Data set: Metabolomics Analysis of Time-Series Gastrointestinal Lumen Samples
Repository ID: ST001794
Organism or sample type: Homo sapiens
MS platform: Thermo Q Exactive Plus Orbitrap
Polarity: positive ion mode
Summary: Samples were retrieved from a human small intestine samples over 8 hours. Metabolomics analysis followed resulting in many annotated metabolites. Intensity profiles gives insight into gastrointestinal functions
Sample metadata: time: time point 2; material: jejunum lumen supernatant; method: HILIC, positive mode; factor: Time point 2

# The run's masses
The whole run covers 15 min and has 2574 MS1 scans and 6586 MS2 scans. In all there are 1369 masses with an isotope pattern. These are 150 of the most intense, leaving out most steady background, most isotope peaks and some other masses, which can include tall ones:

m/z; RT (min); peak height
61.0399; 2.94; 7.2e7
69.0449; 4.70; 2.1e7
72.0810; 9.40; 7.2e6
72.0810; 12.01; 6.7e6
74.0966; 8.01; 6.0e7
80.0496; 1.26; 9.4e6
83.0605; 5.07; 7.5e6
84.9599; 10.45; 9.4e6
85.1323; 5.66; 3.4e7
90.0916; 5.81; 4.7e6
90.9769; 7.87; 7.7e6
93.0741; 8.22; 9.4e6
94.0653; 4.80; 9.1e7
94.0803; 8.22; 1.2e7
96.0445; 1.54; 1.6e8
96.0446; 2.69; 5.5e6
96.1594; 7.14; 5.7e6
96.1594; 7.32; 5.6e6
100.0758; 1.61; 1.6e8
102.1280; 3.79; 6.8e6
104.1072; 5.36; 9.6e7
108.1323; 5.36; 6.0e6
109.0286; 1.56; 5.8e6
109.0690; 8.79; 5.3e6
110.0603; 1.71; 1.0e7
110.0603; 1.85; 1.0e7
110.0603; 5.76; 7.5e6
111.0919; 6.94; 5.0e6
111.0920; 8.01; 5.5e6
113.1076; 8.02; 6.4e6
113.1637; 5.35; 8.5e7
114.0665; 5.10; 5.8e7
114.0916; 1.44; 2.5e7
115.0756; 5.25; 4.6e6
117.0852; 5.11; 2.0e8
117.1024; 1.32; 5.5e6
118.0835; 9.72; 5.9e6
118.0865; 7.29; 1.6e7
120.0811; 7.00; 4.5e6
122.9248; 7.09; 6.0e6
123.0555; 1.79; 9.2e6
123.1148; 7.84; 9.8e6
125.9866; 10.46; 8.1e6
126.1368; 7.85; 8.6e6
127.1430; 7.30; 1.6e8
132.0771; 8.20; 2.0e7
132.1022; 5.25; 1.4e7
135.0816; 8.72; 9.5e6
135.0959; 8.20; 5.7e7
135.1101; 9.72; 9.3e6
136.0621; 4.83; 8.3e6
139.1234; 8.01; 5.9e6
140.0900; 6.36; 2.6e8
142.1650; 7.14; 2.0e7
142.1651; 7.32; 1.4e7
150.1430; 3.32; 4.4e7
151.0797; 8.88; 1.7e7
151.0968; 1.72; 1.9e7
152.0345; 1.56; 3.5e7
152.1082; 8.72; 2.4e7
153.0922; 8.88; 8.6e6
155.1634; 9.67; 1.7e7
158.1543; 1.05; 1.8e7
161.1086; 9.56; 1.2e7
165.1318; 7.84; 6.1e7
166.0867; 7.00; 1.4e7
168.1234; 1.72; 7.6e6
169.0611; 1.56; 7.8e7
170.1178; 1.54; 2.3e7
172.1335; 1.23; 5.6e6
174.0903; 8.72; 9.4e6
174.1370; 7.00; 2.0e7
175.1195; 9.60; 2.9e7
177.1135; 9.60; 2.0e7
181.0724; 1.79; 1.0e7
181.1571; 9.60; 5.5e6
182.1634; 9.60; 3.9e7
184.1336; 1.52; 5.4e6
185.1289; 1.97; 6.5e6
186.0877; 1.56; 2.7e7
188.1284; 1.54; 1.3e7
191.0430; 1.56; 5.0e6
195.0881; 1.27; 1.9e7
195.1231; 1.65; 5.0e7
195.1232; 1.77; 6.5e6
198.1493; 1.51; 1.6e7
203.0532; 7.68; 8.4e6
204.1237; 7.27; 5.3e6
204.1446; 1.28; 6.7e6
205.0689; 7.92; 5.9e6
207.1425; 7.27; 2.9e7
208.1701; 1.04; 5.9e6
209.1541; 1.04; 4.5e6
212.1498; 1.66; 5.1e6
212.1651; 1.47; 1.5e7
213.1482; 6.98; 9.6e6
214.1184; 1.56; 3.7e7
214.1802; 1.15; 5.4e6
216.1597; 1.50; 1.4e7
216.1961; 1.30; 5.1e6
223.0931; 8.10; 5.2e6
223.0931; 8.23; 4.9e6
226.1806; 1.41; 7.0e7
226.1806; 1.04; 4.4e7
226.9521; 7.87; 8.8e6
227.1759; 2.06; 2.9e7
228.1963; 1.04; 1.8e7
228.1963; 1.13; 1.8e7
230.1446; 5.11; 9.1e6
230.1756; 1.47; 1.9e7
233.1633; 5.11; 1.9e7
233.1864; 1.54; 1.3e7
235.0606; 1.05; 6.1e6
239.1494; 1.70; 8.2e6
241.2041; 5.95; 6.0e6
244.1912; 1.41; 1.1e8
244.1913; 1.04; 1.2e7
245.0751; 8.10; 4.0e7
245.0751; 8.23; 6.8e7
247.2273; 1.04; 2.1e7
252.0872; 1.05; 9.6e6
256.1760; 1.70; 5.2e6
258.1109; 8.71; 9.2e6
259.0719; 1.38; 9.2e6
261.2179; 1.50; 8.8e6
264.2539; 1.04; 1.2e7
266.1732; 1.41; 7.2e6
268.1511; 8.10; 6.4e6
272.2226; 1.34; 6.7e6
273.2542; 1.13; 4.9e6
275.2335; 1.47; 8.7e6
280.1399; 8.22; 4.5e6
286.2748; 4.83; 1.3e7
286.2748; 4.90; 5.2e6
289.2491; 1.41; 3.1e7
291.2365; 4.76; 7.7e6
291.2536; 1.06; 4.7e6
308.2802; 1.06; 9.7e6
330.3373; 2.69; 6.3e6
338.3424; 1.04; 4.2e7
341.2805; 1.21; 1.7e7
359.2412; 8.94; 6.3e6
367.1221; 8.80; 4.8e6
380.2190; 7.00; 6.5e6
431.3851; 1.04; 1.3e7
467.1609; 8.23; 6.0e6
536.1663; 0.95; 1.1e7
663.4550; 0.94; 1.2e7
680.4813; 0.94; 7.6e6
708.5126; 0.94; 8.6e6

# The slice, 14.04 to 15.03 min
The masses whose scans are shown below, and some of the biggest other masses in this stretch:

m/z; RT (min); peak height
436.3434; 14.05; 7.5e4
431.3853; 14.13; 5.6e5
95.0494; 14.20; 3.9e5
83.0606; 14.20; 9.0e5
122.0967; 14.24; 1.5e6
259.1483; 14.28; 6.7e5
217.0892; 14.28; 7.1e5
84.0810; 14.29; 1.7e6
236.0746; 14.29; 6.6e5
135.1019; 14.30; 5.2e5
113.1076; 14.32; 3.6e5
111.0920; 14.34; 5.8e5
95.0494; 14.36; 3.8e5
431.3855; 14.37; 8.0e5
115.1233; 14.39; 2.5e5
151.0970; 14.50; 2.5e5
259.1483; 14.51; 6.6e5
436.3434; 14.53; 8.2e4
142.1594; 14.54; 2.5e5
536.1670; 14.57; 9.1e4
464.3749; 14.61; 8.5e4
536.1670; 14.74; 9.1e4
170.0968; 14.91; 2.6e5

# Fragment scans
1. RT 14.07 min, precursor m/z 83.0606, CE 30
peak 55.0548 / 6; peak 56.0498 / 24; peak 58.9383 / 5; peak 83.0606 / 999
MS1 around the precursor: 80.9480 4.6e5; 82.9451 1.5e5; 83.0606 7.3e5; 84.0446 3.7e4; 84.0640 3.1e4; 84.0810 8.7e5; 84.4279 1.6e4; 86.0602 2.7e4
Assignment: Likely formula C4H6N2 ([M+H]+, ion C4H7N2+).
Assigned peaks:
- 56.0498 C3H6N+ (loss of HCN)
- 83.0606 C4H7N2+ (precursor)
Possible structures for C4H6N2 [M+H]+ (probability):
- Fomepizole, Cc1cn[nH]c1 (34%)
- 2-Methylimidazole, Cc1ncc[nH]1 (9%)
- 1-Methylimidazole, Cn1ccnc1 (8%)
- not listed (49%)

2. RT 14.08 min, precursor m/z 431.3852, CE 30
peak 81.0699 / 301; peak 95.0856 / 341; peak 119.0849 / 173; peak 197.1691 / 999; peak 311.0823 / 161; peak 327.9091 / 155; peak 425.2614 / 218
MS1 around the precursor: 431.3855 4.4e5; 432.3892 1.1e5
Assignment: Ion formula probably C24H51N2O4+. This scan alone may not settle the call. Some main peaks are unassigned, so the spectrum may be mixed.

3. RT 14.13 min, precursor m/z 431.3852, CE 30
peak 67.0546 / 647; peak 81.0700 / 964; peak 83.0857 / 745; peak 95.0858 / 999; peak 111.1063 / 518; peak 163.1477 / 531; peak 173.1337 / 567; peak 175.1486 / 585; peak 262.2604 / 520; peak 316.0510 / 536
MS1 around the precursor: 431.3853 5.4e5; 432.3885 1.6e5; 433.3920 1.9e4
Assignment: Ion formula probably C24H51N2O4+. This scan alone may not settle the call.
Assigned peaks:
- 67.0546 C5H7+
- 81.0700 C6H9+
- 83.0857 C6H11+
- 95.0858 C7H11+
- 163.1477 C12H19+
- 173.1337 C13H17+
- 175.1486 C13H19+

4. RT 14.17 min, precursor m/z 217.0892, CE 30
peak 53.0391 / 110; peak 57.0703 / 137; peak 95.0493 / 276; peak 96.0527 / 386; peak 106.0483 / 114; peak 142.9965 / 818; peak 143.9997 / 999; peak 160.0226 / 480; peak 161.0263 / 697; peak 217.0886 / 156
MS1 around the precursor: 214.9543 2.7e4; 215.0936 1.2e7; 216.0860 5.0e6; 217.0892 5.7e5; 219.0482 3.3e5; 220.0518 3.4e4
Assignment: Likely magnesium adduct ion: MgC4H16N3O4Na+.

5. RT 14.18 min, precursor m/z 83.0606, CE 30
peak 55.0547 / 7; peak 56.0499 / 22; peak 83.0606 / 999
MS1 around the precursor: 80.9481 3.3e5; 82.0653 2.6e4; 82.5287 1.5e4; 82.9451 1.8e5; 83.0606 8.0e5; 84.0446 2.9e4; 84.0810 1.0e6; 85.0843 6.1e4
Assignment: Likely formula C4H6N2 ([M+H]+, ion C4H7N2+). This scan alone may not settle the call.
Assigned peaks:
- 56.0499 C3H6N+ (loss of HCN)
- 83.0606 C4H7N2+ (precursor)
Possible structures for C4H6N2 [M+H]+ (probability):
- Fomepizole, Cc1cn[nH]c1 (31%)
- 4-methylimidazole, Cc1cnc[nH]1 (5%)
- N-methylpyrazole, Cn1cccn1 (3%)
- 5-methyl-1H-pyrazole, Cc1ccn[nH]1 (3%)
- 1-Methylimidazole, Cn1ccnc1 (3%)
- not listed (55%)

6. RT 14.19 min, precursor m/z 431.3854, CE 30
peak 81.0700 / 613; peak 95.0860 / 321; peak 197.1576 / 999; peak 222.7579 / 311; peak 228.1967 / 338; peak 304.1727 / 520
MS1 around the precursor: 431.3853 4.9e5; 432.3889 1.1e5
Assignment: Ion formula probably C24H51N2O4+. This scan alone may not settle the call. Some main peaks are unassigned, so the spectrum may be mixed.

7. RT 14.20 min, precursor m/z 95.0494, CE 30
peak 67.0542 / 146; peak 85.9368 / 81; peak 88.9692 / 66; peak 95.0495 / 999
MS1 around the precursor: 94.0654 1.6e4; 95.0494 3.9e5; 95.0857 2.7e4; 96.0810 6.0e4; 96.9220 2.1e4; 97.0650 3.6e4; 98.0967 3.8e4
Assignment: Ion formula probably C6H7O+.

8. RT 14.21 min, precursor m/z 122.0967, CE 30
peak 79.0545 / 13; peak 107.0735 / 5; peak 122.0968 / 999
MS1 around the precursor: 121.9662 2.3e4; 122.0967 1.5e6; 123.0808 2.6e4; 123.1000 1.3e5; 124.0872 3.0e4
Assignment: Likely formula C8H11N ([M+H]+, ion C8H12N+). This scan alone may not settle the call.
Assigned peaks:
- 79.0545 C6H7+ (loss of C2H5N)
- 107.0735 C7H9N+•
- 122.0968 C8H12N+ (precursor)
Possible structures for C8H11N [M+H]+ (probability):
- 2,4,6-Trimethylpyridine, Cc1cc(C)nc(C)c1 (32%)
- 2,5-Xylidine, Cc1ccc(C)c(N)c1 (24%)
- 2,6-Xylidine, Cc1cccc(C)c1N (6%)
- not listed (38%)

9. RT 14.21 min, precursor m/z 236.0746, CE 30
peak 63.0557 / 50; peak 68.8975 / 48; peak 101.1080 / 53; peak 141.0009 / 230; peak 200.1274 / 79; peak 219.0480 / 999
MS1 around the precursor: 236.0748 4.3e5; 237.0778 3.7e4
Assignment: [M+NH4]+ of C12H10O2S; best candidate, uncertain: Diphenylsulfone, O=S(=O)(c1ccccc1)c1ccccc1. This scan alone may not settle the call.
Assigned peaks:
- 141.0009 C6H5O2S+ (loss of C6H9N)
- 219.0480 C12H11O2S+ (loss of NH3)
Possible structures for C12H10O2S [M+NH4]+ (probability):
- Diphenylsulfone, O=S(=O)(c1ccccc1)c1ccccc1 (69%)
- not listed (31%)

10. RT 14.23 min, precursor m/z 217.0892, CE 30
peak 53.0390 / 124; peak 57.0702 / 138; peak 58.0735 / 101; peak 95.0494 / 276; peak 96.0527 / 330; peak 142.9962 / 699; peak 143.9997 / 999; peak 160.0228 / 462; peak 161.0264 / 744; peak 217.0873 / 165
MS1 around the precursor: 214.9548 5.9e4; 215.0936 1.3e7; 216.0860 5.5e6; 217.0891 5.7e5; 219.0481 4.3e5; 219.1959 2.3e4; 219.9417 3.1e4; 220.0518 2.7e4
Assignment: Likely magnesium adduct ion: MgC4H16N3O4Na+.

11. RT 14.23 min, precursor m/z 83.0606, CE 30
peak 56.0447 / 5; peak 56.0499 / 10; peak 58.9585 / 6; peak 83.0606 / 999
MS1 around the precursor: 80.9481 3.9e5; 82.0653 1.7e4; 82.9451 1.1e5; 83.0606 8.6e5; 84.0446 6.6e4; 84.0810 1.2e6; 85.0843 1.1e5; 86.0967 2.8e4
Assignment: Likely formula C4H6N2 ([M+H]+, ion C4H7N2+).

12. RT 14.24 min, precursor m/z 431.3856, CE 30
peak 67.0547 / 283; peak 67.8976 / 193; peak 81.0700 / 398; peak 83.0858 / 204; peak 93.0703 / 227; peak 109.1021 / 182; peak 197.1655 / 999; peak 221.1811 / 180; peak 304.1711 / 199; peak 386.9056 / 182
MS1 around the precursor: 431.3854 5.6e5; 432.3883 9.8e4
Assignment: Ranked ion formulas (unconfirmed): C24H51N2O4+, score 0.68. If C24H51N2O4+: assigned product ions: 197.1655 C11H21N2O+, 109.1021 C8H13+, 93.0703 C7H9+, 83.0858 C6H11+, 81.0700 C6H9+, 67.0547 C5H7+. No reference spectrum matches.

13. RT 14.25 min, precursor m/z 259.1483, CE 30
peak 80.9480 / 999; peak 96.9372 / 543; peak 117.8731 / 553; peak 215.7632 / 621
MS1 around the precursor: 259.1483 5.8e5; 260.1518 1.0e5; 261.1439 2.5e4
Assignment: Likely inorganic or metal-containing ion. This scan alone may not settle the call.

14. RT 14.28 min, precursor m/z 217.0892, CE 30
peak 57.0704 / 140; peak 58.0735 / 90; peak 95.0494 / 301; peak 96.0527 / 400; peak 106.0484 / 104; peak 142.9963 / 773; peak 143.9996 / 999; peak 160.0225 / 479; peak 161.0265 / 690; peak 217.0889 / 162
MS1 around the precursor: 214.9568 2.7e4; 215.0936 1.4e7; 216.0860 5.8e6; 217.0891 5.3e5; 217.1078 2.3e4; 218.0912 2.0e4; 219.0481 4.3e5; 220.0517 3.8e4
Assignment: Likely magnesium adduct ion: MgC4H16N3O4Na+.

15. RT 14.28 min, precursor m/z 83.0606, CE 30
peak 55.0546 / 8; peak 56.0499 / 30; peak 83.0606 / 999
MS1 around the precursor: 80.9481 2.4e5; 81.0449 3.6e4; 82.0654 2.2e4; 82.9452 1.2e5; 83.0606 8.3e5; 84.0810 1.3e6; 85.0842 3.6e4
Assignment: Ion formula C4H7N2+; adduct and structure open. This scan alone may not settle the call.
Assigned peaks:
- 56.0499 C3H6N+ (loss of HCN)
- 83.0606 C4H7N2+ (precursor)
Possible structures for C4H6N2 [M+H]+ (probability):
- Fomepizole, Cc1cn[nH]c1 (9%)
- 1-Methylimidazole, Cn1ccnc1 (3%)
- 2-Methylimidazole, Cc1ncc[nH]1 (3%)
- 4-methylimidazole, Cc1cnc[nH]1 (3%)
- not listed (82%)

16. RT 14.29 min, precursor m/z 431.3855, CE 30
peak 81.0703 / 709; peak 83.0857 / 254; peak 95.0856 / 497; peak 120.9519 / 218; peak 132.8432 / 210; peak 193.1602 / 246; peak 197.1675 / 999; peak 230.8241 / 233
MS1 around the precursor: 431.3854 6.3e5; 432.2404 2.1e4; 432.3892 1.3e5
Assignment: By mass alone: 95.0856 C7H11+, 83.0857 C6H11+, 81.0703 C6H9+. Formula: undetermined. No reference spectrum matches.

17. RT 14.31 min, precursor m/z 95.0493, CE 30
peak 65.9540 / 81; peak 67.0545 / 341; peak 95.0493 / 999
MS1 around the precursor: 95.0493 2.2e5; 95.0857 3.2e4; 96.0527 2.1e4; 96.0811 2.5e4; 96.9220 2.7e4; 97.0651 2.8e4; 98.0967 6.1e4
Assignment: [M+H]+ of C6H6O; best candidate, uncertain: Phenol, Oc1ccccc1. This scan alone may not settle the call.
Assigned peaks:
- 67.0545 C5H7+ (loss of CO)
- 95.0493 C6H7O+ (precursor)
Possible structures for C6H6O [M+H]+ (probability):
- Phenol, Oc1ccccc1 (64%)
- bicyclo[2.2.0]hex-5-en-2-one, O=C1CC2C=CC12 (3%)
- not listed (33%)

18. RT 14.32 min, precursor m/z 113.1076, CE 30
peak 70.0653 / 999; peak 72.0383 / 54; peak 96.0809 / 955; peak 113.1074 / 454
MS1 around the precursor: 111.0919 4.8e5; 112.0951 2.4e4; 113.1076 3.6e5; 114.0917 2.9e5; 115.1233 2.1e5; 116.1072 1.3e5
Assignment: Likely formula C6H12N2 ([M+H]+, ion C6H13N2+).
Assigned peaks:
- 70.0653 C4H8N+ (loss of C2H5N)
- 96.0809 C6H10N+ (loss of NH3)
- 113.1074 C6H13N2+ (precursor)

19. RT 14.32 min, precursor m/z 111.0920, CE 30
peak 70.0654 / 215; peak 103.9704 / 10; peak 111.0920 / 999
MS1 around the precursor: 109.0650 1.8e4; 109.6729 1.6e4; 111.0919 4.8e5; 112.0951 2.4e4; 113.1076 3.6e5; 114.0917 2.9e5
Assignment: Ion formula C6H11N2+; adduct and structure open. This scan alone may not settle the call.
Assigned peaks:
- 70.0654 C4H8N+ (loss of C2H3N)
- 111.0920 C6H11N2+ (precursor)

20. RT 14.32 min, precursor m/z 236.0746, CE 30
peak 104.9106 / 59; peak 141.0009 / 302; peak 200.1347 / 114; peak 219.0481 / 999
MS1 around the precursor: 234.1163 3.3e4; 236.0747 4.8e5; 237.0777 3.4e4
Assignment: Ion formula probably C12H14NO2S+.
Assigned peaks:
- 141.0009 C6H5O2S+ (loss of C6H9N)
- 219.0481 C12H11O2S+ (loss of NH3)

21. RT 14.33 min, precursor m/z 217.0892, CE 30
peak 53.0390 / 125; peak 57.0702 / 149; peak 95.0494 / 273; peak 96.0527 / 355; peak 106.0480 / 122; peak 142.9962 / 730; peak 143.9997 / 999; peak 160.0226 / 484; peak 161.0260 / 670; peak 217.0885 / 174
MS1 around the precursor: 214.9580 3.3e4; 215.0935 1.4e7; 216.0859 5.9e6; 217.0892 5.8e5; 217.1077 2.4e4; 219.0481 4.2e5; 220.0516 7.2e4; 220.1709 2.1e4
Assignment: Likely magnesium adduct ion: MgC4H16N3O4Na+.

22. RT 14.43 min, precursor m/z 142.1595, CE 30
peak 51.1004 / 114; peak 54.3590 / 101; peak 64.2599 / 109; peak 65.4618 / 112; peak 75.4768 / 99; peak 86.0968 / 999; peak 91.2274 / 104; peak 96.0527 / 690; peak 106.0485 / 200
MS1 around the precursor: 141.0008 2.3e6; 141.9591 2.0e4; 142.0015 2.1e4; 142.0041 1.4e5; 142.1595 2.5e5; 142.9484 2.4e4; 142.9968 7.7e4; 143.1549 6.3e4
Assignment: Ion formula C9H20N+; adduct and structure open. Some main peaks are unassigned, so the spectrum may be mixed.

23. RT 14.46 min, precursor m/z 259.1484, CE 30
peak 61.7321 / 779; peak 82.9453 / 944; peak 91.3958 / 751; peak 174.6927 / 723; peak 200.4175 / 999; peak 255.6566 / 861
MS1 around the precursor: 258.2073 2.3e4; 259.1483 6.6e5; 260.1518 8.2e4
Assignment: Likely inorganic or metal-containing ion. This scan alone may not settle the call.

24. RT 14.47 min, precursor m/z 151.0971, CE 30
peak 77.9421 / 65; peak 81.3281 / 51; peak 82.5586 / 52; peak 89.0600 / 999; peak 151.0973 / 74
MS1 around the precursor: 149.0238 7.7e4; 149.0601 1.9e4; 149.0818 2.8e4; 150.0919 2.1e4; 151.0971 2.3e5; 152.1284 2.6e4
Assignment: [M+H]+ of C6H14O4, probably Triethylene glycol, OCCOCCOCCO. Class: Organooxygen compounds. This scan alone may not settle the call.
Assigned peaks:
- 89.0600 C4H9O2+ from *CCOCCO
- 151.0973 C6H15O4+ (precursor)
Possible structures for C6H14O4 [M+H]+ (probability):
- Triethylene glycol, OCCOCCOCCO (74%)
- not listed (26%)

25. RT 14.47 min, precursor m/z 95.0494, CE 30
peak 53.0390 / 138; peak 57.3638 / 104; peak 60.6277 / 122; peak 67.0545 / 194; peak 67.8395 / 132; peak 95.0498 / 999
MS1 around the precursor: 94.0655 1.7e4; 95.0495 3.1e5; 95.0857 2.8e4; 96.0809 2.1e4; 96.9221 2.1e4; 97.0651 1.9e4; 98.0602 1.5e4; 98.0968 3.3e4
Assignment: Likely formula C6H6O ([M+H]+, ion C6H7O+).

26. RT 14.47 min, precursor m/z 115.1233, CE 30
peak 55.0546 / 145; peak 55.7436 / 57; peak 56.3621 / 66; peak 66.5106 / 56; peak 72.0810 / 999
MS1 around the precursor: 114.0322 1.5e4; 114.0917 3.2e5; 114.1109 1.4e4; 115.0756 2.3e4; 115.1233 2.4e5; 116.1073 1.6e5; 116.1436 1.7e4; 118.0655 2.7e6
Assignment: Likely formula C6H14N2 ([M+H]+, ion C6H15N2+).
Assigned peaks:
- 55.0546 C4H7+ (loss of C2H8N2)
- 72.0810 C4H10N+ (loss of C2H5N)

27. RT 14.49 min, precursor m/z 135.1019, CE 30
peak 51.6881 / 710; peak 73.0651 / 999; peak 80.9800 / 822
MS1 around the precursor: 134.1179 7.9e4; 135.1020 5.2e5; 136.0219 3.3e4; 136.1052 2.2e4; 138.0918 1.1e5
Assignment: Ion formula C6H15O3+; adduct and structure open. This scan alone may not settle the call. Some main peaks are unassigned, so the spectrum may be mixed.

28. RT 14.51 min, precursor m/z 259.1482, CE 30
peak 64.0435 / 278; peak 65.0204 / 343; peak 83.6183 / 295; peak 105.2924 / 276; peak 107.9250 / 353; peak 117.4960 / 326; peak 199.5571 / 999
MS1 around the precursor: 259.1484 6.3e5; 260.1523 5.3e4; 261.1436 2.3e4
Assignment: Likely inorganic or metal-containing ion. This scan alone may not settle the call.

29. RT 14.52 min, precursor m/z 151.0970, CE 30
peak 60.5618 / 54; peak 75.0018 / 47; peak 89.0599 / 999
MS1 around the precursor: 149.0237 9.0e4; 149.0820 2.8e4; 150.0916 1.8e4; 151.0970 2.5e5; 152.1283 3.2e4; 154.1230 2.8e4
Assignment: Likely formula C6H14O4 ([M+H]+, ion C6H15O4+). This scan alone may not settle the call.
Assigned peaks:
- 89.0599 C4H9O2+ (loss of C2H6O2)
Possible structures for C6H14O4 [M+H]+ (probability):
- Triethylene glycol, OCCOCCOCCO (37%)
- not listed (63%)

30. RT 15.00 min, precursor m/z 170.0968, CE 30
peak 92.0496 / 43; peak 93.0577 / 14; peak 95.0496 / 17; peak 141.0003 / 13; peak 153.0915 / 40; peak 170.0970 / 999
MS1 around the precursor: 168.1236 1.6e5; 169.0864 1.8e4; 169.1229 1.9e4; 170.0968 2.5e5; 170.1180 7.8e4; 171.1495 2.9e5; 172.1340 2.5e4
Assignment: Ion formula C12H12N+; adduct and structure open.

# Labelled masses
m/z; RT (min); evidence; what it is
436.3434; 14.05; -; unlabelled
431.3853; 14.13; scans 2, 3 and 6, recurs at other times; tentatively C24H51N2O4+ (the spectrum may be mixed) (perhaps background, or a peak's tail)
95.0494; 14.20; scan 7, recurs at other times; tentatively C6H7O+ (perhaps background, or a peak's tail)
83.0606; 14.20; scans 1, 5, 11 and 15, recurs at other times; probably C4H6N2 [M+H]+ (perhaps background, or a peak's tail)
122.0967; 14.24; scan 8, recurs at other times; probably C8H11N [M+H]+ (perhaps background, or a peak's tail)
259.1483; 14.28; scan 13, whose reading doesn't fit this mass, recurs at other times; unlabelled (perhaps background, or a peak's tail)
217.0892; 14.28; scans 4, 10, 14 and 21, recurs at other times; probably a magnesium adduct ion (perhaps background, or a peak's tail)
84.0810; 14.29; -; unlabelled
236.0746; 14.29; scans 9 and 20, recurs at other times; tentatively Diphenylsulfone, C12H10O2S [M+NH4]+, usually a lab contaminant (perhaps background, or a peak's tail)
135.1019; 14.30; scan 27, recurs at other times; probably C6H15O3+ (the spectrum may be mixed) (perhaps background, or a peak's tail)
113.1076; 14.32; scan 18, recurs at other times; probably C6H12N2 [M+H]+ (perhaps background, or a peak's tail)
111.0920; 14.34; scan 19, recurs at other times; probably C6H11N2+ (perhaps background, or a peak's tail)
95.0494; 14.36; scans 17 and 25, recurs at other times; tentatively Phenol, C6H6O [M+H]+ (perhaps background, or a peak's tail)
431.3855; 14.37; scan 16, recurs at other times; unlabelled (perhaps background, or a peak's tail)
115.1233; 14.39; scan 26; probably C6H14N2 [M+H]+
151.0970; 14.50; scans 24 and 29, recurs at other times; likely Triethylene glycol, C6H14O4 [M+H]+, usually a lab contaminant (perhaps background, or a peak's tail)
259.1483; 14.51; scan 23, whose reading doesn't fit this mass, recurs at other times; unlabelled (perhaps background, or a peak's tail)
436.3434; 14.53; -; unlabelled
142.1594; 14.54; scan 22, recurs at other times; probably C9H20N+ (the spectrum may be mixed) (perhaps background, or a peak's tail)
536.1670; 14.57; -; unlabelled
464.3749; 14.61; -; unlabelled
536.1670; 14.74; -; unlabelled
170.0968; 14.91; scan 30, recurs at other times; probably C12H12N+ (perhaps background, or a peak's tail)